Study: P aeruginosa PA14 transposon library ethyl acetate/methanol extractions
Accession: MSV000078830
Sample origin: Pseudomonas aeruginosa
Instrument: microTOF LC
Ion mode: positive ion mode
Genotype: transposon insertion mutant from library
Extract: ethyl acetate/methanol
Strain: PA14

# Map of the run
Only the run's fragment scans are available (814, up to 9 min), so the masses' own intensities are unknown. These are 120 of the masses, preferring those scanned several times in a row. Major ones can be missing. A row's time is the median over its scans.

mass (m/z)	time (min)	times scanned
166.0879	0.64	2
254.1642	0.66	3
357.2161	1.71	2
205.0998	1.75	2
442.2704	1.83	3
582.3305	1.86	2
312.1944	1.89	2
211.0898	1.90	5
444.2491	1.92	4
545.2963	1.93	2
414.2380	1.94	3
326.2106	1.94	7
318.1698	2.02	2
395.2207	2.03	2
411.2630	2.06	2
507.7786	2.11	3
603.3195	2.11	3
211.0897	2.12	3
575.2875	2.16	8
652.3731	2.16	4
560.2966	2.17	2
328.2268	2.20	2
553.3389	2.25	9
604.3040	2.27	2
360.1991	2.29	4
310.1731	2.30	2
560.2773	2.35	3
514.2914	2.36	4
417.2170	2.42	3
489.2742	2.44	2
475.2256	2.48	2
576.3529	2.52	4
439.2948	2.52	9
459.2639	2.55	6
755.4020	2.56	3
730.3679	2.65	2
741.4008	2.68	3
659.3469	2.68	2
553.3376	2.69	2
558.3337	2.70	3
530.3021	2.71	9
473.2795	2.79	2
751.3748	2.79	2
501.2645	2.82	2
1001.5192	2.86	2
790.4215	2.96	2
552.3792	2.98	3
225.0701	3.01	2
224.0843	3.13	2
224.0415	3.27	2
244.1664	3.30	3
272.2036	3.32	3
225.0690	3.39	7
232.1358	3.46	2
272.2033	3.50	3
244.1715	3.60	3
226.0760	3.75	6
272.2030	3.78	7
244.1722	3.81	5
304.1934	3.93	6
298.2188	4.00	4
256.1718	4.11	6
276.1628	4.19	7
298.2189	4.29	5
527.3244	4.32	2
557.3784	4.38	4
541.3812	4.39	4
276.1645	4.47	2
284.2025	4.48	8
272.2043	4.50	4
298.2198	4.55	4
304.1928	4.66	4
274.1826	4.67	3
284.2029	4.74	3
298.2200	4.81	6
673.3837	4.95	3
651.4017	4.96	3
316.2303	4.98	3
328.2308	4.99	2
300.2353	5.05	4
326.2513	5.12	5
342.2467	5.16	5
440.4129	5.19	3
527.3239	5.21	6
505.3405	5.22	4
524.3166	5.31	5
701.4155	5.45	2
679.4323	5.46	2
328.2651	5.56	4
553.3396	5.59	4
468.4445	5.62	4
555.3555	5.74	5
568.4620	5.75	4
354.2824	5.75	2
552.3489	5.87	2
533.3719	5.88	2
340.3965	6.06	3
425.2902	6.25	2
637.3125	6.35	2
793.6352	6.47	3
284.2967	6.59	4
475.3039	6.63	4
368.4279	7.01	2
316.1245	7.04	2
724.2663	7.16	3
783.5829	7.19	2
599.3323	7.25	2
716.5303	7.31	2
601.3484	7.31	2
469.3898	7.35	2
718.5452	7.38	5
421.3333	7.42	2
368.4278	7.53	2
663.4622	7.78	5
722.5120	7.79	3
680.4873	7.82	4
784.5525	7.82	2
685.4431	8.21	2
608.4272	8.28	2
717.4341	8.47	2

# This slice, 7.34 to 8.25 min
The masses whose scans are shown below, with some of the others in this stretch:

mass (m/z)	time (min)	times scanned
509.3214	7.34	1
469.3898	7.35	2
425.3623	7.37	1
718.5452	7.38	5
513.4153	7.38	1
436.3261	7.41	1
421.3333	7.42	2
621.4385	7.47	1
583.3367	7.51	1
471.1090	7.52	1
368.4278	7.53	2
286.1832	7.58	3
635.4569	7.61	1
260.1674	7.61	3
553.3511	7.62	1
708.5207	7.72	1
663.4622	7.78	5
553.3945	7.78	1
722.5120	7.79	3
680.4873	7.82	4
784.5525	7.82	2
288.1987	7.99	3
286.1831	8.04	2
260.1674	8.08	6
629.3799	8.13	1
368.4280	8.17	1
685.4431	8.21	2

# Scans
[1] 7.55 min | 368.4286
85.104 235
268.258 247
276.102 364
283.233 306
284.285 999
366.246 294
Ion formula probably C25H54N+. A better scan would help confirm this.

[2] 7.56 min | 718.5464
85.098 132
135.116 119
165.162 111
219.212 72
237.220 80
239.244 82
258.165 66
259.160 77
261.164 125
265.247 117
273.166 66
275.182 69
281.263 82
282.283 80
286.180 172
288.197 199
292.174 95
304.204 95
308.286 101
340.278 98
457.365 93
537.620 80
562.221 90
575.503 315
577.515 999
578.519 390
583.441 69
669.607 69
Ion formula C39H77NO8P+; adduct and structure open. Confidence 0.91. Likely class: Glycerophospholipids. A better scan would help confirm this.
Peaks:
m/z 135.116 C10H15+
m/z 165.162 C12H21+
m/z 219.212 C16H27+
m/z 237.220 C16H29O+
m/z 261.164 C20H21+
m/z 273.166 C21H21+
m/z 275.182 C21H23+
m/z 288.197 C18H26NO2+
m/z 575.503 C37H67O4+

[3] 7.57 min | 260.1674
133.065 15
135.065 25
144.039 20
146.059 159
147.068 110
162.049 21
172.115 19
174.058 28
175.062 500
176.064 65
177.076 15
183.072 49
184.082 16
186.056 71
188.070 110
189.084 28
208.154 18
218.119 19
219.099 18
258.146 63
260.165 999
C16H22NO2+; most likely C16H21NO2 as [M+H]+. No structure assigned. Confidence 0.76.
Ranked candidates for C16H21NO2 [M+H]+:
2-heptyl-3-hydroxy-4(1H)-Quinolone, CCCCCCCc1nc2ccccc2c(O)c1O 25%
not listed 75%
Peaks:
m/z 146.059 C9H8NO+
m/z 188.070 C11H10NO2+ loss of C5H12
m/z 260.165 C16H22NO2+ (precursor)

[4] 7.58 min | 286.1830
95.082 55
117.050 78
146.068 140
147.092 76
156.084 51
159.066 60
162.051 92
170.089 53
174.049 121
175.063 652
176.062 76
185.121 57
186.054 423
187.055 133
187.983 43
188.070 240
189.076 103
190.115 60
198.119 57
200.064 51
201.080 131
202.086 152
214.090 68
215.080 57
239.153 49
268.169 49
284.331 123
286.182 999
Ion formula probably C18H24NO2+. Confidence 0.57.
Ranked candidates for C18H23NO2 [M+H]+:
1-hydroxy-2-(non-1-en-1-yl)quinolin-4-one, CCCCCCCC=Cc1cc(=O)c2ccccc2n1O 22%
not listed 78%
Peaks:
m/z 186.054 C11H8NO2+
m/z 188.070 C11H10NO2+ loss of C7H14
m/z 202.086 C12H12NO2+ loss of C6H12
m/z 268.169 C18H22NO+ loss of H2O
m/z 286.182 C18H24NO2+ (precursor)

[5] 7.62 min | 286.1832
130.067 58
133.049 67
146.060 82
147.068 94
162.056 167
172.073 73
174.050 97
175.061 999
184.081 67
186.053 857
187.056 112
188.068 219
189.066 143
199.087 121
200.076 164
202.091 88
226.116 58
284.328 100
Likely calcium adduct ion: CaC15H29NNa+. Confidence 0.79.

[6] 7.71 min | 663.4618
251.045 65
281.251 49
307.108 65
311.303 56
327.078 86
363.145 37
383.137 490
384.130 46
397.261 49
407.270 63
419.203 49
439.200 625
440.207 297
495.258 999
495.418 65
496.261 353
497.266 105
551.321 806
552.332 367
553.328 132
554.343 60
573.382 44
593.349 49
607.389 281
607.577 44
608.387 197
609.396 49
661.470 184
Ion formula probably C42H64O4P+. A better scan would help confirm this. Some main peaks are unassigned, so the spectrum may be mixed.

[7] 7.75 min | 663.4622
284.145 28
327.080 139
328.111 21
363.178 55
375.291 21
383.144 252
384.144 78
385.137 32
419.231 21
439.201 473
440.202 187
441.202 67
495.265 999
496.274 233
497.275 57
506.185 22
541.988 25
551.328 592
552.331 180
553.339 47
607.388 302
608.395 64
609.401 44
[M+H]+ of C42H63O4P, probably Tris(2,4-di-tert-butylphenyl)phosphate, CC(C)(C)c1ccc(OP(=O)(Oc2ccc(C(C)(C)C)cc2C(C)(C)C)Oc2ccc(C(C)(C)C)cc2C(C)(C)C)c(C(C)(C)C)c1. Confidence 0.84. Likely class: Organic phosphoric acids and derivatives.
Ranked candidates for C42H63O4P [M+H]+:
Tris(2,4-di-tert-butylphenyl)phosphate, CC(C)(C)c1ccc(OP(=O)(Oc2ccc(C(C)(C)C)cc2C(C)(C)C)Oc2ccc(C(C)(C)C)cc2C(C)(C)C)c(C(C)(C)C)c1 84%
not listed 16%
Peaks:
m/z 363.178 C27H23O+
m/z 383.144 C22H24O4P+
m/z 439.201 C26H32O4P+
m/z 495.265 C30H40O4P+
m/z 551.328 C34H48O4P+
m/z 553.339 C34H50O4P+
m/z 607.388 C38H56O4P+ loss of C4H8
m/z 609.401 C38H58O4P+ loss of C4H6

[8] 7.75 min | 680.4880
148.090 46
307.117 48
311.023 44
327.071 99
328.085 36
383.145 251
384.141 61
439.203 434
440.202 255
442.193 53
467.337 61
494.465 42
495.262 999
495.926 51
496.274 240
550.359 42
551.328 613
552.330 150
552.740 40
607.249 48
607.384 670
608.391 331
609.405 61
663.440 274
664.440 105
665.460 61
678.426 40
Elutes with scan 7, and the two masses fit one molecule, C42H63O4P, as [M+H]+ there and [M+NH4]+ here. So this ion is probably C42H67NO4P+.
Peaks:
m/z 383.145 C22H24O4P+
m/z 439.203 C26H32O4P+
m/z 440.202 C25H31NO4P+
m/z 495.262 C30H40O4P+
m/z 551.328 C34H48O4P+
m/z 608.391 C37H55NO4P+ loss of C5H12
m/z 609.405 C38H58O4P+ loss of C4H9N

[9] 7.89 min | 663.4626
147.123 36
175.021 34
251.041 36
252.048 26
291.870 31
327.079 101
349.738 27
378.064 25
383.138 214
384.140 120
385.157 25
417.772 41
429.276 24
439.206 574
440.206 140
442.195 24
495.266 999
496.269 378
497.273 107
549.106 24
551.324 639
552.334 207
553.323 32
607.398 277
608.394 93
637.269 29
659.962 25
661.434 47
[M+H]+ of C42H63O4P, probably Tris(2,4-di-tert-butylphenyl)phosphate, CC(C)(C)c1ccc(OP(=O)(Oc2ccc(C(C)(C)C)cc2C(C)(C)C)Oc2ccc(C(C)(C)C)cc2C(C)(C)C)c(C(C)(C)C)c1. Confidence 0.83. Likely class: Organic phosphoric acids and derivatives.
Ranked candidates for C42H63O4P [M+H]+:
Tris(2,4-di-tert-butylphenyl)phosphate, CC(C)(C)c1ccc(OP(=O)(Oc2ccc(C(C)(C)C)cc2C(C)(C)C)Oc2ccc(C(C)(C)C)cc2C(C)(C)C)c(C(C)(C)C)c1 83%
not listed 17%
Peaks:
m/z 383.138 C22H24O4P+
m/z 439.206 C26H32O4P+
m/z 495.266 C30H40O4P+
m/z 551.324 C34H48O4P+
m/z 607.398 C38H56O4P+ loss of C4H8

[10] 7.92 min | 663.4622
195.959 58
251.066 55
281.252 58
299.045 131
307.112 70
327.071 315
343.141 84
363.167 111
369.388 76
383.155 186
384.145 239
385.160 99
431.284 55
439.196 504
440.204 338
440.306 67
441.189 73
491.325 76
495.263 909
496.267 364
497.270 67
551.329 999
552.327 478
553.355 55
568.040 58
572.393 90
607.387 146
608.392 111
[M+H]+ of C42H63O4P, probably Tris(2,4-di-tert-butylphenyl)phosphate, CC(C)(C)c1ccc(OP(=O)(Oc2ccc(C(C)(C)C)cc2C(C)(C)C)Oc2ccc(C(C)(C)C)cc2C(C)(C)C)c(C(C)(C)C)c1. Confidence 0.81. Likely class: Organic phosphoric acids and derivatives.
Ranked candidates for C42H63O4P [M+H]+:
Tris(2,4-di-tert-butylphenyl)phosphate, CC(C)(C)c1ccc(OP(=O)(Oc2ccc(C(C)(C)C)cc2C(C)(C)C)Oc2ccc(C(C)(C)C)cc2C(C)(C)C)c(C(C)(C)C)c1 81%
not listed 19%
Peaks:
m/z 299.045 C16H12O4P+
m/z 385.160 C22H26O4P+
m/z 491.325 C29H48O4P+
m/z 495.263 C30H40O4P+
m/z 551.329 C34H48O4P+
m/z 607.387 C38H56O4P+ loss of C4H8

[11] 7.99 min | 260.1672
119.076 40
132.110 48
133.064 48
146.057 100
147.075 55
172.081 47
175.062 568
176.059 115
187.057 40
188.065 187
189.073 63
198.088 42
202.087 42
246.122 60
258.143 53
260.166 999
C16H22NO2+; most likely C16H21NO2 as [M+H]+. No structure assigned. Confidence 0.92. Likely class: Quinolines and derivatives. A better scan would help confirm this.
Ranked candidates for C16H21NO2 [M+H]+:
2-heptyl-3-hydroxy-4(1H)-Quinolone, CCCCCCCc1nc2ccccc2c(O)c1O 42%
2-heptan-2-yl-3-hydroxy-1H-quinolin-4-one, CCCCCC(C)c1[nH]c2ccccc2c(=O)c1O 5%
not listed 53%
Peaks:
m/z 133.064 C9H9O+
m/z 202.087 C12H12NO2+ loss of C4H10
m/z 260.166 C16H22NO2+ (precursor)

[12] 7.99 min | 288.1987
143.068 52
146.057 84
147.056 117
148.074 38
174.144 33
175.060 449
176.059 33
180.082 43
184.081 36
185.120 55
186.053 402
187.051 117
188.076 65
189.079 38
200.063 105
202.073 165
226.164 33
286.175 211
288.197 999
Ion formula probably C18H26NO2+. A better scan would help confirm this. Some main peaks are unassigned, so the spectrum may be mixed.

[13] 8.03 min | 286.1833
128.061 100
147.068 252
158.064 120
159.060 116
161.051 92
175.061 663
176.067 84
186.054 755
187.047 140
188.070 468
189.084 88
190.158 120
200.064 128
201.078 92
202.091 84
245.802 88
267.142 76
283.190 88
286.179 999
Likely calcium adduct ion: CaC15H29NNa+. Confidence 0.79.

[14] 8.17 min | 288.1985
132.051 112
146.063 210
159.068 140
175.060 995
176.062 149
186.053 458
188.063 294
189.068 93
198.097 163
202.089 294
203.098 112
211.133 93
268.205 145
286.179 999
Likely calcium adduct ion: CaC17H30N+. Confidence 0.56.

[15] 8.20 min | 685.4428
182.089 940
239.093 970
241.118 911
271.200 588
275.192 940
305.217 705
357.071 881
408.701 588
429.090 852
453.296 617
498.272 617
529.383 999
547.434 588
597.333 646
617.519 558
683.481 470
Ion formula probably C42H63NaO4P+. This ion alone may not settle the call.

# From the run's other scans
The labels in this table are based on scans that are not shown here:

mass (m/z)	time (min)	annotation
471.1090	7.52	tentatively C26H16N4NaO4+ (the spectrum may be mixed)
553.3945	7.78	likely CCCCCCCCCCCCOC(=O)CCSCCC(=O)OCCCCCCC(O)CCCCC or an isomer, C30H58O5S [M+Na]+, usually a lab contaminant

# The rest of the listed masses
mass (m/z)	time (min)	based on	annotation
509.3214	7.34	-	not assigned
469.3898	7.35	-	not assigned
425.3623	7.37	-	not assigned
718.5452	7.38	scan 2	probably C39H77NO8P+
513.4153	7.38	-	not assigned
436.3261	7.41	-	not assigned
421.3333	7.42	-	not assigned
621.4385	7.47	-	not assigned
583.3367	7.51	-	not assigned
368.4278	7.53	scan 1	tentatively C25H54N+
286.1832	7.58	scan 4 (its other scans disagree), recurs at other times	tentatively C18H24NO2+ (perhaps background, or a peak's tail)
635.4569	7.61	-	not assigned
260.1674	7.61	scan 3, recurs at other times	probably C16H21NO2 [M+H]+ (perhaps background, or a peak's tail)
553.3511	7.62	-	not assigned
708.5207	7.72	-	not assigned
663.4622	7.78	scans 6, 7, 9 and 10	likely Tris(2,4-di-tert-butylphenyl)phosphate, C42H63O4P [M+H]+, usually a lab contaminant
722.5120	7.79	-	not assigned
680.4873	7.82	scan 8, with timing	probably [M+NH4]+ of the molecule that gives 663.4622 (likely Tris(2,4-di-tert-butylphenyl)phosphate), usually a lab contaminant
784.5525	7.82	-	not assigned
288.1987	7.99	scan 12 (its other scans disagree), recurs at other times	tentatively C18H26NO2+ (the spectrum may be mixed) (perhaps background, or a peak's tail)
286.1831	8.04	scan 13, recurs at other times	probably a calcium adduct ion (perhaps background, or a peak's tail)
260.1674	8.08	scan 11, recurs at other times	probably C16H21NO2 [M+H]+ (perhaps background, or a peak's tail)
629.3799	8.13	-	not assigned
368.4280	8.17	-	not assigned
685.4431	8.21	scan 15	tentatively C42H63NaO4P+

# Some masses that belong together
- At 7.78 min, 2 masses probably come from one molecule, likely Tris(2,4-di-tert-butylphenyl)phosphate (C42H63O4P), usually a lab contaminant: 663.4622 [M+H]+ and 680.4873 [M+NH4]+.